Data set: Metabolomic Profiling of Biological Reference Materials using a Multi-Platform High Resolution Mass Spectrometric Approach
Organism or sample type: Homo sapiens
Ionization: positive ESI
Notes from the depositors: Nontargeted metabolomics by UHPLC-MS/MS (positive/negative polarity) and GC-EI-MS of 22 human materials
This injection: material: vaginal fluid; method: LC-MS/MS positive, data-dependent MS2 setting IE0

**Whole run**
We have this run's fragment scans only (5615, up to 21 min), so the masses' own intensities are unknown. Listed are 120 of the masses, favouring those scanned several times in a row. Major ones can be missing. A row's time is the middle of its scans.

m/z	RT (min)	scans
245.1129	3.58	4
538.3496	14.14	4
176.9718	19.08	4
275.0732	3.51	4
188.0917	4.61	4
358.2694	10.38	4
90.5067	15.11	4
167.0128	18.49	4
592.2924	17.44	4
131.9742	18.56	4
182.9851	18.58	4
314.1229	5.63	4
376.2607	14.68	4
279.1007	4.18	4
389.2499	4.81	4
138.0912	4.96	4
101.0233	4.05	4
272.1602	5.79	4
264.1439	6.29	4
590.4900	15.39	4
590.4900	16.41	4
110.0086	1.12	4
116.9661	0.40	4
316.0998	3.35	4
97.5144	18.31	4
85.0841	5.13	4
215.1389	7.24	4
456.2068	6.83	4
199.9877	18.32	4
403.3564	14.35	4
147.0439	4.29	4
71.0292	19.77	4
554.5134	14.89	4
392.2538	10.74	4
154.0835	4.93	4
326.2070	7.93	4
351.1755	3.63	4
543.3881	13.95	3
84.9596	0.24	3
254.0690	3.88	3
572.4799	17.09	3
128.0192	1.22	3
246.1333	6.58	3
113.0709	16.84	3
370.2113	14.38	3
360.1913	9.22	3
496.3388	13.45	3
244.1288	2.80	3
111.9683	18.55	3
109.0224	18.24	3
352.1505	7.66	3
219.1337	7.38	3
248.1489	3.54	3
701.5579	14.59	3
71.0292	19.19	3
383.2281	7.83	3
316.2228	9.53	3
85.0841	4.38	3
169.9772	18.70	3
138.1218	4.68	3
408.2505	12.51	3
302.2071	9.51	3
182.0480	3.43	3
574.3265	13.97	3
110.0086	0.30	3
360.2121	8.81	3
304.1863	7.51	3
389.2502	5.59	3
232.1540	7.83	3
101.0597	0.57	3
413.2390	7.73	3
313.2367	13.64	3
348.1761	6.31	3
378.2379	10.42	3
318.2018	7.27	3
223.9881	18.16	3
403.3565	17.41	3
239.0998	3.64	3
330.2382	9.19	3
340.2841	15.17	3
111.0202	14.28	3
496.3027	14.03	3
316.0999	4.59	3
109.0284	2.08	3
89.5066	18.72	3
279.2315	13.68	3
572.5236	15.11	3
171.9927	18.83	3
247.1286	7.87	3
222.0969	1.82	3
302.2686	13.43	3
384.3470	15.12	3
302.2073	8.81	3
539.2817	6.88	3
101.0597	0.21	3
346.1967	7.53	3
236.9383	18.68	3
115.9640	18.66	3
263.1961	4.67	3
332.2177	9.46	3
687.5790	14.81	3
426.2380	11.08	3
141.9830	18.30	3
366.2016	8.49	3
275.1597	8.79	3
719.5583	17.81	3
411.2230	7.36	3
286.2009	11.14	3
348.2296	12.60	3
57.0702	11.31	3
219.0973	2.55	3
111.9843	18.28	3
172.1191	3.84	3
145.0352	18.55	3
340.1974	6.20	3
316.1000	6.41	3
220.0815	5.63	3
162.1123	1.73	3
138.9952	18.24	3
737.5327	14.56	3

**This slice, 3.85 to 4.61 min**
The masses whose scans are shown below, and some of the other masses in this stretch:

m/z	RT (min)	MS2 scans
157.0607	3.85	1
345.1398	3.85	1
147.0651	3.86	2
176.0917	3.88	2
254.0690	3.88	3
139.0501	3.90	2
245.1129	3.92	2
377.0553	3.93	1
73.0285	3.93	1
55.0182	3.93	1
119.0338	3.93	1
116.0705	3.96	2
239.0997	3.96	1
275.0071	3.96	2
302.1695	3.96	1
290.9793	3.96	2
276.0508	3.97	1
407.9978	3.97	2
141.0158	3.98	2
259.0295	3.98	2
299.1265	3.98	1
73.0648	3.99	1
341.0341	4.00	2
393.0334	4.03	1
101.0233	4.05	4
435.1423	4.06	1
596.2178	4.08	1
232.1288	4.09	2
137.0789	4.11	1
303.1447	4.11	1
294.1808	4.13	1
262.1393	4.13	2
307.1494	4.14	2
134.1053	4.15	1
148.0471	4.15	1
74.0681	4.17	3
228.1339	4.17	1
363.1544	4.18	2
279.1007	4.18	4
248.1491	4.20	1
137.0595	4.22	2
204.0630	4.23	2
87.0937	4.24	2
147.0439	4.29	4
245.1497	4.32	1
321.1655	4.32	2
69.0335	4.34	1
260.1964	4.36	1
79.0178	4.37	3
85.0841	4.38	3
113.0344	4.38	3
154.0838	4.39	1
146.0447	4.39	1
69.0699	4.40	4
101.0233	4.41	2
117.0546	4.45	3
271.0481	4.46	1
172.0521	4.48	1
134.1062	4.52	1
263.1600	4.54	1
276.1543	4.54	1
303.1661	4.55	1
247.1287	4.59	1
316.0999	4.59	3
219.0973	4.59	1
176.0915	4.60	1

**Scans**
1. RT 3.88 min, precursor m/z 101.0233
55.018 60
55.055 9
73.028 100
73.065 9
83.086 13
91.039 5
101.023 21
Assigned ions: 73.028 C3H5O2+, 55.018 C3H3O+. The ion is C4H5O3+. Confidence 1.00.

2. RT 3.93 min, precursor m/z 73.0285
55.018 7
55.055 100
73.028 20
Ion formula probably C3H5O2+. May be an in-source fragment. Much of the strong signal is not assigned to this ion.

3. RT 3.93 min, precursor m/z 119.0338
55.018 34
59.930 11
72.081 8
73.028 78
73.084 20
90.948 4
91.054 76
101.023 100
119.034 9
Likely formula C4H6O4 ([M+H]+, ion C4H7O4+). Confidence 0.86.

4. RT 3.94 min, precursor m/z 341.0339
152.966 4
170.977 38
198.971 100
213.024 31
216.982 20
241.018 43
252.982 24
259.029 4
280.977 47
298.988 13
Likely inorganic or metal-containing ion. Confidence 0.80.

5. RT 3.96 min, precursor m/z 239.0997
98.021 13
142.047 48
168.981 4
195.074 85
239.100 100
Fragments: 195.074 C7H12N2NaO3+, 142.047 C4H9NNaO3+, 98.021 C2H5NNaO2+. Likely formula C9H16N2O4 ([M+Na]+, ion C9H16N2NaO4+). Confidence 0.99.
Ranked candidates for C9H16N2O4 [M+Na]+: H-thr-pro-oh, CC(O)C(N)C(=O)N1CCCC1C(=O)O 0.45 | prolylthreonine, CC(O)C(NC(=O)C1CCCN1)C(=O)O 0.07 | other 0.48

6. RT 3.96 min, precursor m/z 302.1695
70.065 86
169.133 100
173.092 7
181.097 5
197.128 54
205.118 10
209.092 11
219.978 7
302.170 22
Likely formula C13H23N3O5 ([M+H]+, ion C13H24N3O5+). Confidence 0.98.
Ranked candidates for C13H23N3O5 [M+H]+: Pro-Val-Ser, CC(C)C(NC(=O)C1CCCN1)C(=O)NC(CO)C(=O)O 0.50 | other 0.50

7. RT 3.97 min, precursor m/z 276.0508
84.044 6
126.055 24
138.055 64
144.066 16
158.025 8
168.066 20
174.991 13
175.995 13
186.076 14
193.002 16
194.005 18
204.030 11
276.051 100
Likely formula C8H15NO6S ([M+Na]+, ion C8H15NNaO6S+). Confidence 0.91. Likely class: Carboxylic acids and derivatives. This ion alone may not settle the call.

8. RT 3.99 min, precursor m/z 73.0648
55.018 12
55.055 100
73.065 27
Mass differences fit H2O to 55.055. Likely formula C4H8O ([M+H]+, ion C4H9O+). Confidence 0.93.
Ranked candidates for C4H8O [M+H]+: Butanone, CCC(C)=O 0.28 | 2-methylpropanal, CC(C)C=O 0.11 | other 0.61

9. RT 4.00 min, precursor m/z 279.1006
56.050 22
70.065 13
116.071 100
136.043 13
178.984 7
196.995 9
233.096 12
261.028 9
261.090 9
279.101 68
Likely formula C10H18N2O5S ([M+H]+, ion C10H19N2O5S+). Confidence 0.99. Likely class: Carboxylic acids and derivatives.
Ranked candidates for C10H18N2O5S [M+H]+: CS(=O)(=O)CCC(N)C(=O)N1CCCC1C(=O)O (in silico) 0.19 | other 0.81

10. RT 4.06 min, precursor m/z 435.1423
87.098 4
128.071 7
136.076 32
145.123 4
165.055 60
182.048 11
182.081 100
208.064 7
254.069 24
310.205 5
By mass alone: 136.076 C8H10NO+, 128.071 C6H10NO2+. Possible markers: 136.076 (tyrosine immonium). Tentative formulas, best first: C17H27N2O9S+, score 0.20; C20H24ClN4O5+, score 0.11. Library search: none.

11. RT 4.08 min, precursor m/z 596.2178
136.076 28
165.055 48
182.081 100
Fragments: 182.081 C9H12NO3+, 165.055 C9H9O3+. The ion is best explained as C24H38NO16+.

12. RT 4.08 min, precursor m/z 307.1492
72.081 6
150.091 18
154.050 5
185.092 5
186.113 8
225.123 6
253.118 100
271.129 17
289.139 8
Likely formula C12H22N2O7 ([M+H]+, ion C12H23N2O7+). Confidence 0.97.

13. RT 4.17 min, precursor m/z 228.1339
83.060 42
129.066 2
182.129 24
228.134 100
Peaks explained: 182.129 C9H16N3O+, 129.066 C5H9N2O2+, 83.060 C4H7N2+. Ion formula probably C10H18N3O3+. Confidence 0.83.

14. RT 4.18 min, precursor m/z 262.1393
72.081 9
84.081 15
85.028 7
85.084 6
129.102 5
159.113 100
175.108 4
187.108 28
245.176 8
Likely formula C10H19N3O5 ([M+H]+, ion C10H20N3O5+). Confidence 0.98.
Ranked candidates for C10H19N3O5 [M+H]+: Ser-Val-Gly, CC(C)C(NC(=O)C(N)CO)C(=O)NCC(=O)O 0.41 | other 0.59

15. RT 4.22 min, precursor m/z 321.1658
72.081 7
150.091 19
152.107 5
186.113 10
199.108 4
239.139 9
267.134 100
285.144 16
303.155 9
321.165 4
Likely formula C13H24N2O7 ([M+H]+, ion C13H25N2O7+). Confidence 0.96.

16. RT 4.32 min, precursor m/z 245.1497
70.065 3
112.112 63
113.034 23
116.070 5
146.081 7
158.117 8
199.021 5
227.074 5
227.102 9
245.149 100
Likely formula C11H20N2O4 ([M+H]+, ion C11H21N2O4+). Confidence 0.89.
Ranked candidates for C11H20N2O4 [M+H]+: 2-(azocane-2-carbonylamino)-3-hydroxypropanoic acid, O=C(O)C(CO)NC(=O)C1CCCCCCN1 0.14 | other 0.86

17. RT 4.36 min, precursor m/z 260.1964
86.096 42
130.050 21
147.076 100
Likely formula C12H25N3O3 ([M+H]+, ion C12H26N3O3+). Confidence 0.97. Likely class: Carboxylic acids and derivatives.

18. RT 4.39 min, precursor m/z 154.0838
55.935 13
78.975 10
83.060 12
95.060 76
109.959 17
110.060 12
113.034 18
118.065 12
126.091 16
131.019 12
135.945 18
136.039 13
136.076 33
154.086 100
By mass alone: 110.060 C6H8NO+, 95.060 C5H7N2+, 83.060 C4H7N2+. No formula scored well. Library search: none.

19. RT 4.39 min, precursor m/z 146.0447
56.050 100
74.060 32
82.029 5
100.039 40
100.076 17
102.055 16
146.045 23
Assigned ions: 100.039 C4H6NO2+, 56.050 C3H6N+. The ion is C5H8NO4+. Confidence 1.00.

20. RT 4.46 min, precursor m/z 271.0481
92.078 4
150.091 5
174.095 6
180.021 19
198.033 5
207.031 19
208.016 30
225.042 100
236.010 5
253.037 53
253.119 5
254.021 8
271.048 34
Mass differences fit H2O to 253.037, CH2O2 to 225.042. Likely formula C11H11ClN2O4 ([M+H]+, ion C11H12ClN2O4+). Confidence 0.71.

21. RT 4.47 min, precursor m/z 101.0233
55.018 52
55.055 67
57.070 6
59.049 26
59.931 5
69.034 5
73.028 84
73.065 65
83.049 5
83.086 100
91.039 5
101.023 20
Mass differences fit CO to 73.028, CH2O2 to 55.018. Ion formula probably C4H5O3+. Much of the strong signal is not assigned to this ion.

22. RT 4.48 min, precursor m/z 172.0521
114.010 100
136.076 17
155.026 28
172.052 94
Mass differences fit NH3 to 155.026, HCl to 136.076. Likely formula C8H10ClNO ([M+H]+, ion C8H11ClNO+). Confidence 0.76.

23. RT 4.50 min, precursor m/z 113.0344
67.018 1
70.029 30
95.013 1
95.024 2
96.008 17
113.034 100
Mass differences fit NH3 to 96.008, HNCO to 70.029. Likely Uracil, O=c1cc[nH]c(=O)[nH]1 (C4H4N2O2, [M+H]+). Confidence 0.75.
Ranked candidates for C4H4N2O2 [M+H]+: Uracil, O=c1cc[nH]c(=O)[nH]1 0.75 | other 0.25

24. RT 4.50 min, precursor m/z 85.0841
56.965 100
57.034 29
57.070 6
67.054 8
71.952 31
The ion is C5H10N+. What was isolated is the M+1 isotope of that ion.

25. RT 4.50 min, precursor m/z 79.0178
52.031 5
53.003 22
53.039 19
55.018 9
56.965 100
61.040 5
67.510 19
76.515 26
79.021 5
The ion is C5H3O+. This ion alone may not settle the call. Much of the strong signal is not assigned to this ion.

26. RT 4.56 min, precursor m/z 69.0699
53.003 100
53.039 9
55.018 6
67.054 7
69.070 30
Ion formula probably C5H9+.

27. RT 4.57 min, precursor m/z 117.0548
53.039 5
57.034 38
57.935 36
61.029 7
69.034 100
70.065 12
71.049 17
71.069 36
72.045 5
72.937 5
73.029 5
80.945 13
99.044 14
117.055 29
Mass differences fit H2O to 99.044, CH2O2 to 71.049, C2H4O2 to 57.034. By mass alone: 99.044 C5H7O2+, 71.049 C4H7O+, 69.034 C4H5O+, 61.029 C2H5O2+, 57.034 C3H5O+. No formula scored well. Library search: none.

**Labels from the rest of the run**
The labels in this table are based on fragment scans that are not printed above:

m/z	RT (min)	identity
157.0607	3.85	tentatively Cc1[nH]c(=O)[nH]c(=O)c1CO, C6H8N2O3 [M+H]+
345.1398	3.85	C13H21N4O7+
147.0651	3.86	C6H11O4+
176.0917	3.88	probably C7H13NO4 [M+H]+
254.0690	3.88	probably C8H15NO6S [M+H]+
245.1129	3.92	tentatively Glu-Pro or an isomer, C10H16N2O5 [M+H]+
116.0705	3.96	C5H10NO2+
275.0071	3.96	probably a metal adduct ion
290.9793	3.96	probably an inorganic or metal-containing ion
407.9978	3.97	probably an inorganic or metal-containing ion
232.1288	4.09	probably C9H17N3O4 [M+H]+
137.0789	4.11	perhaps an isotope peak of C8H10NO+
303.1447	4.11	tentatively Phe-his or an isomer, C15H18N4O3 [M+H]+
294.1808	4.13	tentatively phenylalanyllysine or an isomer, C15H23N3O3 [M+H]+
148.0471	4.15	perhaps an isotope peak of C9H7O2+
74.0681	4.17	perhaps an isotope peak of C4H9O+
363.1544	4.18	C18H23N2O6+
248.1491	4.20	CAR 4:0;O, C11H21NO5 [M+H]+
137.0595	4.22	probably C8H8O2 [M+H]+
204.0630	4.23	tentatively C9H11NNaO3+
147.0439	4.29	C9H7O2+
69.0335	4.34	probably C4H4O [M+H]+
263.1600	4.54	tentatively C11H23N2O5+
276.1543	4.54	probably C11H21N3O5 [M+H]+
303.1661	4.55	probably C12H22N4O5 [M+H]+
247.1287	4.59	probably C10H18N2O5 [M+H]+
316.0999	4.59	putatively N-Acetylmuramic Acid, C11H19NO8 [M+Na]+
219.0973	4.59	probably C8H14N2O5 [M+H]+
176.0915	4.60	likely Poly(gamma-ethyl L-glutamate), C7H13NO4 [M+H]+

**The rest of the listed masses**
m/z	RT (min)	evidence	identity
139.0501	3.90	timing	probably [M+H-H2O]+ of the molecule that gives 157.0607 (tentatively Cc1[nH]c(=O)[nH]c(=O)c1CO)
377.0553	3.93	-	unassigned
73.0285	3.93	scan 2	tentatively C3H5O2+ (the spectrum may be mixed)
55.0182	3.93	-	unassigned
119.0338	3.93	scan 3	probably C4H6O4 [M+H]+
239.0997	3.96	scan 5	probably C9H16N2O4 [M+Na]+
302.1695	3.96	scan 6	probably C13H23N3O5 [M+H]+
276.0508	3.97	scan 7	probably C8H15NO6S [M+Na]+
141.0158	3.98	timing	probably [M+Na]+ of the molecule that gives 119.0338 (C4H6O4)
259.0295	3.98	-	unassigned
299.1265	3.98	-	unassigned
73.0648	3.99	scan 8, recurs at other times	probably C4H8O [M+H]+ (perhaps background, or a peak's tail)
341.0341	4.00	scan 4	probably an inorganic or metal-containing ion
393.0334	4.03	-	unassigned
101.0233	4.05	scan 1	C4H5O3+
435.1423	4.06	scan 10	unassigned
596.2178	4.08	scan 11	C24H38NO16+
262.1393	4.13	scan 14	probably C10H19N3O5 [M+H]+
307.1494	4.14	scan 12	probably C12H22N2O7 [M+H]+
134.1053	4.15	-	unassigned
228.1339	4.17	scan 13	tentatively C10H18N3O3+
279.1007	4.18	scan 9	probably C10H18N2O5S [M+H]+
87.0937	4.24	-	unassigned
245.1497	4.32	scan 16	probably C11H20N2O4 [M+H]+
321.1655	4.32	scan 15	probably C13H24N2O7 [M+H]+
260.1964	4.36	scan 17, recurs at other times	probably C12H25N3O3 [M+H]+ (perhaps background, or a peak's tail)
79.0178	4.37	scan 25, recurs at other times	probably C5H3O+ (the spectrum may be mixed) (perhaps background, or a peak's tail)
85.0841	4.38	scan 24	perhaps an isotope peak of C5H10N+
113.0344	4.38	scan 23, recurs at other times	likely Uracil, C4H4N2O2 [M+H]+ (perhaps background, or a peak's tail)
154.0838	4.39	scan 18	unassigned
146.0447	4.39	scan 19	C5H8NO4+
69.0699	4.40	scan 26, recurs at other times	tentatively C5H9+ (perhaps background, or a peak's tail)
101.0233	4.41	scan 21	tentatively C4H5O3+ (the spectrum may be mixed)
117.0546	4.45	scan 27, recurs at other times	unassigned (perhaps background, or a peak's tail)
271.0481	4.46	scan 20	probably C11H11ClN2O4 [M+H]+
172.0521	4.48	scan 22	probably C8H10ClNO [M+H]+
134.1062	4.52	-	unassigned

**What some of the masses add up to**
- At 3.85 min, 2 masses probably come from one molecule, tentatively Cc1[nH]c(=O)[nH]c(=O)c1CO (C6H8N2O3): 157.0607 [M+H]+ and 139.0501 [M+H-H2O]+.
- At 3.93 min, 2 masses probably come from one molecule, C4H6O4: 119.0338 [M+H]+ and 141.0158 [M+Na]+.